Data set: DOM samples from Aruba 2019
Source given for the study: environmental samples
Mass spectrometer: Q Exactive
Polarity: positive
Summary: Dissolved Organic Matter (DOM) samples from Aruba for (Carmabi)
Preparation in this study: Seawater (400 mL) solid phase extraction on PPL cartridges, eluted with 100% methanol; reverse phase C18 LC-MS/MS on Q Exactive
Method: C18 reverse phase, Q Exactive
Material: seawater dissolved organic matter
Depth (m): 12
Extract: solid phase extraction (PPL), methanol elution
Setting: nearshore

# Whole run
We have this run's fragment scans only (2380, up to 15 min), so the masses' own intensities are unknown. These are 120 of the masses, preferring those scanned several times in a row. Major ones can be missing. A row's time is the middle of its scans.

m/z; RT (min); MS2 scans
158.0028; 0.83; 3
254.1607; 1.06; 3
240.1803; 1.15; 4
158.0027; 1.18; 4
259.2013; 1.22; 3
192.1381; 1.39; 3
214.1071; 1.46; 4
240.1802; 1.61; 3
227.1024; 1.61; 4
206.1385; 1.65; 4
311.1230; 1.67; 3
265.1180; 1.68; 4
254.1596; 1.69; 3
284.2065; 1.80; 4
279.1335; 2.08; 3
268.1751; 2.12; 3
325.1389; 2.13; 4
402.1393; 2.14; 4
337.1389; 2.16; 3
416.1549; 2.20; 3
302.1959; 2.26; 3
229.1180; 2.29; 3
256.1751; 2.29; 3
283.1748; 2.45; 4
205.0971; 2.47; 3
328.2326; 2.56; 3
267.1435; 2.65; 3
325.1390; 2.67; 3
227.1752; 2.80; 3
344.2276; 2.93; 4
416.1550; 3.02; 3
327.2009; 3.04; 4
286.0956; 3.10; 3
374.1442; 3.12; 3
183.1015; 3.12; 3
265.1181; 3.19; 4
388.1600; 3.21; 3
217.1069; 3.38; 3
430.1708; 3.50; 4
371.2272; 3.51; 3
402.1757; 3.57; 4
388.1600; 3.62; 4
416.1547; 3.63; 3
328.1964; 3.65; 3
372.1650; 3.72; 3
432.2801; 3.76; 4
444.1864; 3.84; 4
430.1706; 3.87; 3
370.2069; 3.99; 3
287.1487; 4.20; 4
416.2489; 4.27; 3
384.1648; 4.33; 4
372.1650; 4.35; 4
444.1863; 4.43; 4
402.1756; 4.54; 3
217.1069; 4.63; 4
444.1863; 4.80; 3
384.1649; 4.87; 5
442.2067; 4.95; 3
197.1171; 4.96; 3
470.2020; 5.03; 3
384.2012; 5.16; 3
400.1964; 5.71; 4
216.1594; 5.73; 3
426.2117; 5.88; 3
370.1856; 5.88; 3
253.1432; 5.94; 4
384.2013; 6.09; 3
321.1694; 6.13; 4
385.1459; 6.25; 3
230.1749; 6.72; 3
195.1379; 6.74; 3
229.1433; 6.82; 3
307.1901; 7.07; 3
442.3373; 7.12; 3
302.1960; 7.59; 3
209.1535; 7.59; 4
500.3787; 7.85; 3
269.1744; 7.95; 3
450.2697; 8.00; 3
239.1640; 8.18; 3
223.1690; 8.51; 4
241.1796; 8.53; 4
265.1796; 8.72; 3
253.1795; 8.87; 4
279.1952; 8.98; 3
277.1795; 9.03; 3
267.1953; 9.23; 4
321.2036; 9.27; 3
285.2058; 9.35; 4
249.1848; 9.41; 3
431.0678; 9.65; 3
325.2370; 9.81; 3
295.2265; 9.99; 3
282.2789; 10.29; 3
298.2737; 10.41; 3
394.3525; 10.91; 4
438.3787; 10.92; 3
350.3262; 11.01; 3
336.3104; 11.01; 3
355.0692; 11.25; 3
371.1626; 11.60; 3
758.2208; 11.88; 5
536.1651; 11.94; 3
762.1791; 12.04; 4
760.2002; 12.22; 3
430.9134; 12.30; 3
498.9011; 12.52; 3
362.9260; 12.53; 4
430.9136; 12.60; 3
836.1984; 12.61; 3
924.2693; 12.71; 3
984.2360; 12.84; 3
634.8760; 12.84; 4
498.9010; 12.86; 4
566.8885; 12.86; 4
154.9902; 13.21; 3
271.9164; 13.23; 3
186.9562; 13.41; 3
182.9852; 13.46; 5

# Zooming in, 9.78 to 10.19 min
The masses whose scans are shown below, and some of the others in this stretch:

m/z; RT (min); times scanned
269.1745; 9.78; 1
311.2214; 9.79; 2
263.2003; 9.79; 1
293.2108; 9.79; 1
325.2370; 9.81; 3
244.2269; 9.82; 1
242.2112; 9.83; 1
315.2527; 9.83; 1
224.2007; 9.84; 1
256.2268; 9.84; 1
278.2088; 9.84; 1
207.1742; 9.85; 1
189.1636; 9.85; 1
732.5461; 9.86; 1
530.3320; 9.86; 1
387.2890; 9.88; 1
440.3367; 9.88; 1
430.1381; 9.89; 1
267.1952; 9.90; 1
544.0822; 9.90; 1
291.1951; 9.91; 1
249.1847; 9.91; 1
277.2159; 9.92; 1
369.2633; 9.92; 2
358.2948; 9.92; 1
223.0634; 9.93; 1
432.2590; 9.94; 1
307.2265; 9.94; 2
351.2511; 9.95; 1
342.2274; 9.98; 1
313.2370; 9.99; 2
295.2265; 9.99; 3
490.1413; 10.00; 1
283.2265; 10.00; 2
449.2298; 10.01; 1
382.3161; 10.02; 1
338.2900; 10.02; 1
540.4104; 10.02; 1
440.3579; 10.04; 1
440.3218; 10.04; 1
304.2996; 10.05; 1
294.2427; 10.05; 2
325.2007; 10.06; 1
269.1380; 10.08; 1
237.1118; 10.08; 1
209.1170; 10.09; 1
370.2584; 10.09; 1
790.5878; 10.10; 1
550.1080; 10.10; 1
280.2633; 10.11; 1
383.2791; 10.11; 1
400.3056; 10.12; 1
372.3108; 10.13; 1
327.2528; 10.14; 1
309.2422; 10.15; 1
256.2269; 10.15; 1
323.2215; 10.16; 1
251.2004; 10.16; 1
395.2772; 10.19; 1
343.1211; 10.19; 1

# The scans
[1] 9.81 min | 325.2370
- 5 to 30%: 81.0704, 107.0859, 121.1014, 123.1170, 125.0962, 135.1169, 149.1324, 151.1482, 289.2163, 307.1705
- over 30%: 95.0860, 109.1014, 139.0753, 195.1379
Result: Ion C19H33O4+, likely [M+H]+ of C19H32O4; structure open. Estimated probability 0.82.
Fragment ions:
81.0704: C6H9+
95.0860: C7H11+
107.0859: C8H11+
109.1014: C8H13+
121.1014: C9H13+
123.1170: C9H15+
125.0962: C8H13O+
135.1169: C10H15+ loss of C9H18O4
139.0753: C8H11O2+ loss of C11H22O2
149.1324: C11H17+ loss of C8H16O4
151.1482: C11H19+ loss of C8H14O4
195.1379: C12H19O2+ loss of C7H14O2
289.2163: C19H29O2+ loss of 2 H2O

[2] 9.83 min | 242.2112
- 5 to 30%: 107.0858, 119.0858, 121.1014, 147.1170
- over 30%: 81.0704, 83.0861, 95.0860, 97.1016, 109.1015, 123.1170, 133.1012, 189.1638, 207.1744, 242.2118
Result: Composition C14H28NO2+; not identified further. Estimated probability 1.00.
Fragment ions:
81.0704: C6H9+ loss of C8H19NO2
83.0861: C6H11+ loss of C8H17NO2
95.0860: C7H11+ loss of C7H17NO2
97.1016: C7H13+ loss of C7H15NO2
107.0858: C8H11+
109.1015: C8H13+ loss of C6H15NO2
119.0858: C9H11+
121.1014: C9H13+
123.1170: C9H15+ loss of C5H13NO2
133.1012: C10H13+
147.1170: C11H15+
189.1638: C14H21+ loss of 2 H2O + NH3
207.1744: C14H23O+ loss of H2O + NH3
242.2118: C14H28NO2+ precursor

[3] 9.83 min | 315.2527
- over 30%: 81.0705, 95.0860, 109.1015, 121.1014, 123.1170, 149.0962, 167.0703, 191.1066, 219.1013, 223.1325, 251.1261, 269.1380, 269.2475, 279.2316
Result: Composition C18H35O4+; not identified further. Estimated probability 1.00.
Fragment ions:
81.0705: C6H9+
95.0860: C7H11+
109.1015: C8H13+
121.1014: C9H13+
123.1170: C9H15+ loss of C9H20O4
149.0962: C10H13O+
269.2475: C17H33O2+ loss of CH2O2
279.2316: C18H31O2+ loss of 2 H2O

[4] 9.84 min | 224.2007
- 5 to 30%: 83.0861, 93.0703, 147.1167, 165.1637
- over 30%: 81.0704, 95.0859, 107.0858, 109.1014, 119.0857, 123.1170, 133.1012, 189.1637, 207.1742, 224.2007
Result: Composition C14H26NO+; not identified further. Estimated probability 0.98.
Fragment ions:
81.0704: C6H9+ loss of C8H17NO
83.0861: C6H11+ loss of C8H15NO
93.0703: C7H9+ loss of C7H17NO
95.0859: C7H11+ loss of C7H15NO
107.0858: C8H11+ loss of C6H15NO
109.1014: C8H13+ loss of C6H13NO
119.0857: C9H11+
123.1170: C9H15+ loss of C5H11NO
147.1167: C11H15+
165.1637: C12H21+ loss of C2H5NO
189.1637: C14H21+ loss of H2O + NH3
207.1742: C14H23O+ loss of NH3
224.2007: C14H26NO+ precursor

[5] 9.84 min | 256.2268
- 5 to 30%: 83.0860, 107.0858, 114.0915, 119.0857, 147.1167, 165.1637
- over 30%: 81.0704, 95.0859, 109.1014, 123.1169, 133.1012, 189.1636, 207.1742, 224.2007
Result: Composition C15H30NO2+; not identified further. Estimated probability 1.00.
Fragment ions:
81.0704: C6H9+ loss of C9H21NO2
83.0860: C6H11+ loss of C9H19NO2
95.0859: C7H11+ loss of C8H19NO2
107.0858: C8H11+
109.1014: C8H13+ loss of C7H17NO2
114.0915: C6H12NO+ loss of C9H18O
119.0857: C9H11+
123.1169: C9H15+ loss of C6H15NO2
133.1012: C10H13+
165.1637: C12H21+ loss of C3H9NO2
189.1636: C14H21+
207.1742: C14H23O+
224.2007: C14H26NO+ loss of CH4O

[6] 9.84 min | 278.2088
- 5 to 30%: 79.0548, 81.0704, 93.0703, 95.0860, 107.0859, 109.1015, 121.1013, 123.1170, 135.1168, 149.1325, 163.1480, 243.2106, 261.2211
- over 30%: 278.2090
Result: Composition C15H29NNaO2+; not identified further. This ion alone may not settle the call. Estimated probability 0.98.
Fragment ions:
79.0548: C6H7+
81.0704: C6H9+ loss of C9H20NNaO2
93.0703: C7H9+
95.0860: C7H11+ loss of C8H18NNaO2
107.0859: C8H11+
109.1015: C8H13+ loss of C7H16NNaO2
121.1013: C9H13+
123.1170: C9H15+ loss of C6H14NNaO2
135.1168: C10H15+
149.1325: C11H17+
163.1480: C12H19+
278.2090: C15H29NNaO2+ precursor

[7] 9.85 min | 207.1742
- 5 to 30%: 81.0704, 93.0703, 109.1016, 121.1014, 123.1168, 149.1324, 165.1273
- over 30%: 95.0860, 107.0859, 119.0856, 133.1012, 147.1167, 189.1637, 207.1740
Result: Composition C14H23O+; not identified further. Estimated probability 1.00.
Fragment ions:
81.0704: C6H9+ loss of C8H14O
93.0703: C7H9+ loss of C7H14O
95.0860: C7H11+ loss of C7H12O
107.0859: C8H11+ loss of C6H12O
109.1016: C8H13+ loss of C6H10O
119.0856: C9H11+ loss of C5H12O
121.1014: C9H13+ loss of C5H10O
123.1168: C9H15+ loss of C5H8O
133.1012: C10H13+ loss of C4H10O
147.1167: C11H15+ loss of C3H8O
149.1324: C11H17+ loss of C3H6O
165.1273: C11H17O+ loss of C3H6
189.1637: C14H21+ loss of H2O
207.1740: C14H23O+ precursor

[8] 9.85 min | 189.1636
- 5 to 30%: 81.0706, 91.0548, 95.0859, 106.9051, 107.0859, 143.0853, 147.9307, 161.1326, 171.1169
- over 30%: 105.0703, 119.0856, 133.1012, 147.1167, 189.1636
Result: Composition C14H21+; not identified further. Estimated probability 1.00.
Fragment ions:
81.0706: C6H9+ loss of C8H12
91.0548: C7H7+ loss of C7H14
95.0859: C7H11+ loss of C7H10
105.0703: C8H9+ loss of C6H12
107.0859: C8H11+ loss of C6H10
119.0856: C9H11+ loss of C5H10
133.1012: C10H13+ loss of C4H8
147.1167: C11H15+ loss of C3H6
161.1326: C12H17+ loss of C2H4
189.1636: C14H21+ precursor

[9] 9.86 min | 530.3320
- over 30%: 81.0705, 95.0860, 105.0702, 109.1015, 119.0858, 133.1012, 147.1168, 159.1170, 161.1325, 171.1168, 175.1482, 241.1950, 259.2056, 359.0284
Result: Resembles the [M+NH4]+ spectrum of a known compound (C=C1C(OC2OC(CO)C(O)C(O)C2O)CC2C(C)(C)C(O)CCC2(C)C1CCC(C)=CCO, m/z 502.3374); the precursor differs by +CO. Formula C27H44O9, [M+NH4]+. The scaffold is a hypothesis.
Fragment ions:
81.0705: C6H9+
95.0860: C7H11+
105.0702: C8H9+
109.1015: C8H13+
119.0858: C9H11+
133.1012: C10H13+
147.1168: C11H15+
159.1170: C12H15+
161.1325: C12H17+
171.1168: C13H15+
175.1482: C13H19+
241.1950: C18H25+

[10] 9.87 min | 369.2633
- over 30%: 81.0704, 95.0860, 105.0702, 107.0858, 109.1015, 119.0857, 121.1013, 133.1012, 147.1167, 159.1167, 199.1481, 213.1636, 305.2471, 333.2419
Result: Composition C21H37O5+; not identified further. Estimated probability 0.99.
Fragment ions:
81.0704: C6H9+
95.0860: C7H11+
105.0702: C8H9+
107.0858: C8H11+
109.1015: C8H13+
119.0857: C9H11+
121.1013: C9H13+
133.1012: C10H13+
147.1167: C11H15+
159.1167: C12H15+
199.1481: C15H19+
305.2471: C20H33O2+ loss of CH2O2 + H2O
333.2419: C21H33O3+ loss of 2 H2O

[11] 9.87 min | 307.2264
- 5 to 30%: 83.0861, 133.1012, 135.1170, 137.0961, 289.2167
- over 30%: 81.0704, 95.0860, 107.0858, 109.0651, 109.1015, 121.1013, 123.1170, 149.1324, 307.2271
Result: Composition C19H31O3+; not identified further. Estimated probability 1.00.
Fragment ions:
81.0704: C6H9+
83.0861: C6H11+
95.0860: C7H11+
107.0858: C8H11+
109.0651: C7H9O+ loss of C12H22O2
109.1015: C8H13+ loss of C11H18O3
121.1013: C9H13+ loss of C10H18O3
123.1170: C9H15+ loss of C10H16O3
133.1012: C10H13+ loss of C9H18O3
135.1170: C10H15+ loss of C9H16O3
137.0961: C9H13O+ loss of C10H18O2
149.1324: C11H17+ loss of C8H14O3
289.2167: C19H29O2+ loss of H2O
307.2271: C19H31O3+ precursor

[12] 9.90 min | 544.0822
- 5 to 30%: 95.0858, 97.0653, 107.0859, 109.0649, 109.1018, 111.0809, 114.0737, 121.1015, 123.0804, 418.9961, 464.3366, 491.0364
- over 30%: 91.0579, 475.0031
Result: Fragments with one fitting formula: 123.0804 C8H11O+, 121.1015 C9H13+, 111.0809 C7H11O+, 109.1018 C8H13+, 109.0649 C7H9O+, 107.0859 C8H11+, 97.0653 C6H9O+, 95.0858 C7H11+. Formula: undetermined. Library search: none.

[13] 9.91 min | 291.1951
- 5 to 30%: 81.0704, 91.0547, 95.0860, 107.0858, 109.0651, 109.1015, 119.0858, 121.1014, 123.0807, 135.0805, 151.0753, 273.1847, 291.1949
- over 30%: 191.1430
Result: Composition C18H27O3+; not identified further. Estimated probability 1.00.
Fragment ions:
81.0704: C6H9+
91.0547: C7H7+
95.0860: C7H11+ loss of C11H16O3
107.0858: C8H11+ loss of C10H16O3
109.0651: C7H9O+ loss of C11H18O2
109.1015: C8H13+ loss of C10H14O3
119.0858: C9H11+ loss of C9H16O3
121.1014: C9H13+ loss of C9H14O3
123.0807: C8H11O+ loss of C10H16O2
135.0805: C9H11O+ loss of C9H16O2
151.0753: C9H11O2+ loss of C9H16O
191.1430: C13H19O+ loss of C5H8O2
273.1847: C18H25O2+ loss of H2O
291.1949: C18H27O3+ precursor

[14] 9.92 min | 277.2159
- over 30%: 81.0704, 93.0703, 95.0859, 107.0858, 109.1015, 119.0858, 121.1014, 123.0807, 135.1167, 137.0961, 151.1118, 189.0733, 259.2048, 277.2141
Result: Composition C18H29O2+; not identified further. Estimated probability 1.00.
Fragment ions:
81.0704: C6H9+ loss of C12H20O2
93.0703: C7H9+ loss of C11H20O2
95.0859: C7H11+ loss of C11H18O2
107.0858: C8H11+ loss of C10H18O2
109.1015: C8H13+ loss of C10H16O2
119.0858: C9H11+ loss of C9H18O2
121.1014: C9H13+ loss of C9H16O2
123.0807: C8H11O+ loss of C10H18O
135.1167: C10H15+ loss of C8H14O2
137.0961: C9H13O+ loss of C9H16O
151.1118: C10H15O+ loss of C8H14O
277.2141: C18H29O2+ precursor

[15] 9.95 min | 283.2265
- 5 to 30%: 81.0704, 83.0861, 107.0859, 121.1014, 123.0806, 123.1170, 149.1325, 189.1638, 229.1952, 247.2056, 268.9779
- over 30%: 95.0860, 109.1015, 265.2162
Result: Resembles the [M+H]+ spectrum of FA 18:2;O (m/z 297.2424); the precursor differs by -CH2. So [M+H]+ of C17H30O3. The formula is firmer than the structure.
Fragment ions:
81.0704: C6H9+
83.0861: C6H11+
95.0860: C7H11+ loss of C10H20O3
107.0859: C8H11+ loss of C9H20O3
109.1015: C8H13+ loss of C9H18O3
121.1014: C9H13+ loss of C8H18O3
123.1170: C9H15+ loss of C8H16O3
149.1325: C11H17+ loss of C6H14O3
229.1952: C17H25+ loss of 3 H2O
247.2056: C17H27O+ loss of 2 H2O
265.2162: C17H29O2+ loss of H2O

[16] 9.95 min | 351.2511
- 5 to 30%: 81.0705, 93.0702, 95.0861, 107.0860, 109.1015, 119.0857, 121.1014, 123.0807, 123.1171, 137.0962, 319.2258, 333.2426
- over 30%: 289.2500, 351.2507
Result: Precursor loses CH4O to 319.2258. Fragments with one fitting formula: 137.0962 C9H13O+, 123.1171 C9H15+, 123.0807 C8H11O+, 121.1014 C9H13+, 119.0857 C9H11+, 109.1015 C8H13+, 107.0860 C8H11+, 95.0861 C7H11+, 93.0702 C7H9+. Formula: undetermined. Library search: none.

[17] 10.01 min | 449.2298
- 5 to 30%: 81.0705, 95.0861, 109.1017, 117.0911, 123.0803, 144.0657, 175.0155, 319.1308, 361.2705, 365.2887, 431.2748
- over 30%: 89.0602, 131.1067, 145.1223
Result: Ion C21H38O8P+, likely [M+H]+ of C21H37O8P; structure open. Estimated probability 0.84.
Possible structures for C21H37O8P [M+H]+ (probability):
CCCCOCCOCCOP(=O)(OCCOCCOCCC)Oc1ccccc1 (in silico) 21%
other 79%
Fragment ions:
81.0705: C6H9+
89.0602: C4H9O2+
95.0861: C7H11+
109.1017: C8H13+
117.0911: C6H13O2+
123.0803: C8H11O+
131.1067: C7H15O2+
145.1223: C8H17O2+
175.0155: C6H8O4P+
319.1308: C14H24O6P+ loss of C7H14O2

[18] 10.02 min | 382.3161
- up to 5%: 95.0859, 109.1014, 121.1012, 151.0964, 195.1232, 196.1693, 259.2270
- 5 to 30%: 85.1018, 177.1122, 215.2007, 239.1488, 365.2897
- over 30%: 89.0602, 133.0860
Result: Ion C19H44NO6+, likely [M+NH4]+ of C19H40O6; structure open. Estimated probability 0.99. Class: Organooxygen compounds.
Fragment ions:
85.1018: C6H13+
89.0602: C4H9O2+
133.0860: C6H13O3+
151.0964: C6H15O4+
177.1122: C8H17O4+
239.1488: C10H23O6+ loss of C9H21N
365.2897: C19H41O6+ loss of NH3

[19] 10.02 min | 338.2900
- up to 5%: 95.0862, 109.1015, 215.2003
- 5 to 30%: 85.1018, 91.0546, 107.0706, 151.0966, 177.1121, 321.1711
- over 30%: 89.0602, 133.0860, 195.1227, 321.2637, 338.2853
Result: Precursor loses NH3 to 321.2637. Fragments with one fitting formula: 151.0966 C6H15O4+, 133.0860 C6H13O3+, 107.0706 C4H11O3+, 91.0546 C7H7+, 89.0602 C4H9O2+, 85.1018 C6H13+. Formula: undetermined. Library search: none.

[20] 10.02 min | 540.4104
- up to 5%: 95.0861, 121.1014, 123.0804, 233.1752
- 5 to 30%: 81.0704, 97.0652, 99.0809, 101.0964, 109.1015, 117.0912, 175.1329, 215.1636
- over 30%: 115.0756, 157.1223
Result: Ion C27H58NO9+, likely [M+NH4]+ of C27H54O9; structure open. Estimated probability 0.95.
Possible structures for C27H54O9 [M+NH4]+ (probability):
C=CCOCC(C)OCC(C)OCC(C)OCC(C)OCC(C)OCC(C)OCC(C)OCC(C)O (in silico) 20%
other 80%
Fragment ions:
81.0704: C6H9+
97.0652: C6H9O+
99.0809: C6H11O+
101.0964: C6H13O+
109.1015: C8H13+
115.0756: C6H11O2+
117.0912: C6H13O2+
123.0804: C8H11O+
157.1223: C9H17O2+
175.1329: C9H19O3+
215.1636: C12H23O3+

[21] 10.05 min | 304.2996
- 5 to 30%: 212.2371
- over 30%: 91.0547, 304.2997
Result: Benzododecinium, CCCCCCCCCCCC[N+](C)(C)Cc1ccccc1 or a close isomer (C21H38N, [M]+). Estimated probability 0.97.
Fragment ions:
91.0547: C7H7+
212.2371: C14H30N+ loss of C7H8
304.2997: C21H38N+ precursor

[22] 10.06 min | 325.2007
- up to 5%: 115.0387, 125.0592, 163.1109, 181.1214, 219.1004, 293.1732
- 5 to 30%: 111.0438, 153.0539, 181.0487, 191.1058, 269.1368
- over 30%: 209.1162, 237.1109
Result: Composition C18H29O5+; not identified further. This scan alone may not settle the call.

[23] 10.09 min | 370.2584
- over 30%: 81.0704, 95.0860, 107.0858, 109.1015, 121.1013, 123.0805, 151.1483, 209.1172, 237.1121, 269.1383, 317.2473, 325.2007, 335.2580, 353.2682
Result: Ion C20H36NO5+, likely [M+NH4]+ of C20H32O5; structure open. Estimated probability 0.87.
Fragment ions:
81.0704: C6H9+
95.0860: C7H11+
107.0858: C8H11+
109.1015: C8H13+
121.1013: C9H13+
123.0805: C8H11O+
151.1483: C11H19+
209.1172: C12H17O3+ loss of C8H19NO2
269.1383: C14H21O5+ loss of C6H15N
325.2007: C18H29O5+ loss of C2H7N

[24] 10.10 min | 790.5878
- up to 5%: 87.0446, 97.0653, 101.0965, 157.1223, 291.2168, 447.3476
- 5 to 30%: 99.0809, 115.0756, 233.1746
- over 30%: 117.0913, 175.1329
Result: [M+NH4]+ of C39H80O14, probably CC(O)COC(C)COC(C)COC(C)COC(C)COC(C)COC(C)COC(C)COC(C)COC(C)COC(C)COC(C)COC(C)CO. Estimated probability 0.76. Class: Organooxygen compounds.
Possible structures for C39H80O14 [M+NH4]+ (probability):
CC(O)COC(C)COC(C)COC(C)COC(C)COC(C)COC(C)COC(C)COC(C)COC(C)COC(C)COC(C)COC(C)CO 76%
other 24%
Fragment ions:
97.0653: C6H9O+
99.0809: C6H11O+
101.0965: C6H13O+
115.0756: C6H11O2+
117.0913: C6H13O2+
175.1329: C9H19O3+
233.1746: C12H25O4+

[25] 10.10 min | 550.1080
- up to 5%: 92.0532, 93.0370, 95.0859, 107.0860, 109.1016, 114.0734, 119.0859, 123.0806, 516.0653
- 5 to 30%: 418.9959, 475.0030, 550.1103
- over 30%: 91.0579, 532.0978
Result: Precursor loses H2O to 532.0978. Tentative formulas, best first: C17H28NO17S+, score 0.25. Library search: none.

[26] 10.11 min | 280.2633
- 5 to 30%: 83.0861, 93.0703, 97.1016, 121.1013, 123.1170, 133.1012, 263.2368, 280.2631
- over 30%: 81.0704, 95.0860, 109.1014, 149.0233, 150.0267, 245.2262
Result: Composition C18H34NO+; not identified further. Estimated probability 0.97.
Fragment ions:
81.0704: C6H9+ loss of C12H25NO
83.0861: C6H11+ loss of C12H23NO
93.0703: C7H9+ loss of C11H25NO
95.0860: C7H11+ loss of C11H23NO
97.1016: C7H13+ loss of C11H21NO
109.1014: C8H13+ loss of C10H21NO
121.1013: C9H13+ loss of C9H21NO
123.1170: C9H15+ loss of C9H19NO
133.1012: C10H13+
245.2262: C18H29+ loss of H2O + NH3
263.2368: C18H31O+ loss of NH3
280.2631: C18H34NO+ precursor

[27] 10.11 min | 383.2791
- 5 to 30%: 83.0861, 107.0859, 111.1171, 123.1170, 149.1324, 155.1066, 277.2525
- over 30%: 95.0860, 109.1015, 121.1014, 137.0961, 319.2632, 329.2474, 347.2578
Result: Composition C22H39O5+; not identified further. Estimated probability 1.00.
Fragment ions:
83.0861: C6H11+
95.0860: C7H11+
107.0859: C8H11+
109.1015: C8H13+
111.1171: C8H15+
121.1014: C9H13+
123.1170: C9H15+
137.0961: C9H13O+
149.1324: C11H17+
155.1066: C9H15O2+
277.2525: C19H33O+ loss of C3H6O4
319.2632: C21H35O2+ loss of CH2O2 + H2O
329.2474: C22H33O2+ loss of 3 H2O
347.2578: C22H35O3+ loss of 2 H2O

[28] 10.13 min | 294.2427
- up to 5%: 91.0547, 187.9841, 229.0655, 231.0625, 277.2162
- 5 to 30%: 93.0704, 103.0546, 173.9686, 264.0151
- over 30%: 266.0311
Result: Best ion formula, uncertain: C18H32NO2+.

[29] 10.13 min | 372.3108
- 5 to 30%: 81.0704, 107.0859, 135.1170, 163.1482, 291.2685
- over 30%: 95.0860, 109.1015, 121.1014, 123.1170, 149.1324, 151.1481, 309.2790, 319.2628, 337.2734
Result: Ion C21H42NO4+, likely [M+NH4]+ of C21H38O4; structure open. Estimated probability 0.98.
Fragment ions:
81.0704: C6H9+
95.0860: C7H11+
107.0859: C8H11+
109.1015: C8H13+
121.1014: C9H13+
123.1170: C9H15+
135.1170: C10H15+
149.1324: C11H17+
151.1481: C11H19+
163.1482: C12H19+
291.2685: C20H35O+
309.2790: C20H37O2+ loss of CH5NO2
319.2628: C21H35O2+ loss of 2 H2O + NH3
337.2734: C21H37O3+ loss of H2O + NH3

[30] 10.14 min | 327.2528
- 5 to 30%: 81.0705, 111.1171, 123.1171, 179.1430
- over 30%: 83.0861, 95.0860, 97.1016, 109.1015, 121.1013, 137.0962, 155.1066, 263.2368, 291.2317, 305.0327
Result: Ion C19H35O4+, likely [M+H]+ of C19H34O4; structure open. Estimated probability 0.84.
Fragment ions:
81.0705: C6H9+
83.0861: C6H11+
95.0860: C7H11+
97.1016: C7H13+
109.1015: C8H13+
111.1171: C8H15+
121.1013: C9H13+
123.1171: C9H15+
137.0962: C9H13O+ loss of C10H22O3
155.1066: C9H15O2+ loss of C10H20O2
179.1430: C12H19O+ loss of C7H16O3
263.2368: C18H31O+ loss of CH2O2 + H2O
291.2317: C19H31O2+ loss of 2 H2O

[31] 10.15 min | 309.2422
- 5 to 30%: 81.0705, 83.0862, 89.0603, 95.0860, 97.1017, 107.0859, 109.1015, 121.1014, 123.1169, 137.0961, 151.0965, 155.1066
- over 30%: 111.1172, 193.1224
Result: Composition C19H33O3+; not identified further. Estimated probability 0.99.
Fragment ions:
81.0705: C6H9+
83.0862: C6H11+
95.0860: C7H11+
97.1017: C7H13+
107.0859: C8H11+
109.1015: C8H13+
111.1172: C8H15+ loss of C11H18O3
121.1014: C9H13+ loss of C10H20O3
123.1169: C9H15+ loss of C10H18O3
137.0961: C9H13O+ loss of C10H20O2
155.1066: C9H15O2+ loss of C10H18O
193.1224: C12H17O2+ loss of C7H16O

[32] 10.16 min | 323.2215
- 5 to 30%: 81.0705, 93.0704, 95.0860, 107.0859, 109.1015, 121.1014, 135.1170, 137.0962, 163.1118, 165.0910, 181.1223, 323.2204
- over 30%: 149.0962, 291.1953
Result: Composition C19H31O4+; not identified further. Estimated probability 1.00.
Fragment ions:
81.0705: C6H9+
93.0704: C7H9+
95.0860: C7H11+
107.0859: C8H11+
109.1015: C8H13+
121.1014: C9H13+
135.1170: C10H15+ loss of C9H16O4
137.0962: C9H13O+ loss of C10H18O3
149.0962: C10H13O+ loss of C9H18O3
163.1118: C11H15O+ loss of C8H16O3
165.0910: C10H13O2+ loss of C9H18O2
181.1223: C11H17O2+ loss of C8H14O2
291.1953: C18H27O3+ loss of CH4O
323.2204: C19H31O4+ precursor

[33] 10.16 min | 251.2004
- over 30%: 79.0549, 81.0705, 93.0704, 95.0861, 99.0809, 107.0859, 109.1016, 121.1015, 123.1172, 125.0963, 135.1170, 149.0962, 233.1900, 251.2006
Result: Composition C16H27O2+; not identified further. Estimated probability 1.00.
Fragment ions:
79.0549: C6H7+ loss of C10H20O2
81.0705: C6H9+ loss of C10H18O2
93.0704: C7H9+ loss of C9H18O2
95.0861: C7H11+ loss of C9H16O2
99.0809: C6H11O+ loss of C10H16O
107.0859: C8H11+ loss of C8H16O2
109.1016: C8H13+ loss of C8H14O2
121.1015: C9H13+ loss of C7H14O2
123.1172: C9H15+ loss of C7H12O2
125.0963: C8H13O+ loss of C8H14O
135.1170: C10H15+ loss of C6H12O2
149.0962: C10H13O+ loss of C6H14O
233.1900: C16H25O+ loss of H2O
251.2006: C16H27O2+ precursor

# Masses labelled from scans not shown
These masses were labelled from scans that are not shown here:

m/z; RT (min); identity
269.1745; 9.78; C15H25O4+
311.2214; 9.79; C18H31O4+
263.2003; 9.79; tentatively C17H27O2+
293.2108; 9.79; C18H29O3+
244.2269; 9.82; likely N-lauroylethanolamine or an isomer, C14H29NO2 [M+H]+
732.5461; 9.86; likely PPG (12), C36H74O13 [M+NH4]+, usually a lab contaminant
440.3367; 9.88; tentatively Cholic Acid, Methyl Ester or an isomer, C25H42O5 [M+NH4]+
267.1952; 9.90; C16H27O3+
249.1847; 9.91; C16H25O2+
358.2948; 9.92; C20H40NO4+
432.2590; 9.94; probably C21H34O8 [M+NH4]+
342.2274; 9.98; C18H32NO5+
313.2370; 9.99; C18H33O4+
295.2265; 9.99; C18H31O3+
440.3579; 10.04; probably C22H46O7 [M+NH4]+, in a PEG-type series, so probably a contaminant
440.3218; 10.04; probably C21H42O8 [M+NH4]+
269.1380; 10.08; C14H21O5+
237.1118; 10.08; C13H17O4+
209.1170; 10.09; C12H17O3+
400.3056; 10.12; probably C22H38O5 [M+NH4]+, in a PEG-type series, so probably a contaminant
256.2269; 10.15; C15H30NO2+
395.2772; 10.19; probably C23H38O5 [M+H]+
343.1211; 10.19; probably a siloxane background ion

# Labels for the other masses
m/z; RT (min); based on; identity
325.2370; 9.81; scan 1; probably C19H32O4 [M+H]+
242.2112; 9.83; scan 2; C14H28NO2+
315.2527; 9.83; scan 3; C18H35O4+
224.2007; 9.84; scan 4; C14H26NO+
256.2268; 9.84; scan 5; C15H30NO2+
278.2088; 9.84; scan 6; probably C15H29NNaO2+
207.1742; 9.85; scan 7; C14H23O+
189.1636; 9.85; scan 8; C14H21+
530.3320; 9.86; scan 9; probably C27H44O9 [M+NH4]+
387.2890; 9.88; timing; probably [M+H-2H2O]+ of the molecule that gives 440.3367 (tentatively Cholic Acid, Methyl Ester or an isomer)
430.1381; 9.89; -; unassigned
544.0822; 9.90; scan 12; unassigned
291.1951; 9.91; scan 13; C18H27O3+
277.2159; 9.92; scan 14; C18H29O2+
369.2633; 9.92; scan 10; C21H37O5+
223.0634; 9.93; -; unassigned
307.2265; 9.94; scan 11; C19H31O3+
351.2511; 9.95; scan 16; unassigned
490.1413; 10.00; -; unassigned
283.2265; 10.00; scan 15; probably C17H30O3 [M+H]+
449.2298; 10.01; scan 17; probably C21H37O8P [M+H]+
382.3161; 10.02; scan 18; probably C19H40O6 [M+NH4]+
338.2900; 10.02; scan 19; unassigned
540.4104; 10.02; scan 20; probably C27H54O9 [M+NH4]+
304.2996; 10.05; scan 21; Benzododecinium or an isomer, C21H38N [M]+, usually a lab contaminant
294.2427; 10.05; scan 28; tentatively C18H32NO2+
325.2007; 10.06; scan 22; probably C18H29O5+
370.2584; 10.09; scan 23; probably C20H32O5 [M+NH4]+
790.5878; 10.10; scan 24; likely CC(O)COC(C)COC(C)COC(C)COC(C)COC(C)COC(C)COC(C)COC(C)COC(C)COC(C)COC(C)COC(C)CO, C39H80O14 [M+NH4]+, usually a lab contaminant
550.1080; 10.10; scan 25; unassigned
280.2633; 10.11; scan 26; C18H34NO+
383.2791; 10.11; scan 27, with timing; probably [M+H]+ of the molecule that gives 400.3056 (C22H38O5), in a PEG-type series, so probably a contaminant
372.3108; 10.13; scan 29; probably C21H38O4 [M+NH4]+
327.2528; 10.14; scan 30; probably C19H34O4 [M+H]+
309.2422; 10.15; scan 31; C19H33O3+
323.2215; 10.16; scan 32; C19H31O4+
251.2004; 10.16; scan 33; C16H27O2+

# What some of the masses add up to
- At 9.88 min, 2 masses probably come from one molecule, tentatively Cholic Acid, Methyl Ester or an isomer (C25H42O5): 440.3367 [M+NH4]+ and 387.2890 [M+H-2H2O]+.
- At 10.12 min, 2 masses probably come from one molecule, C22H38O5, in a PEG-type series, so probably a contaminant: 400.3056 [M+NH4]+ and 383.2791 [M+H]+.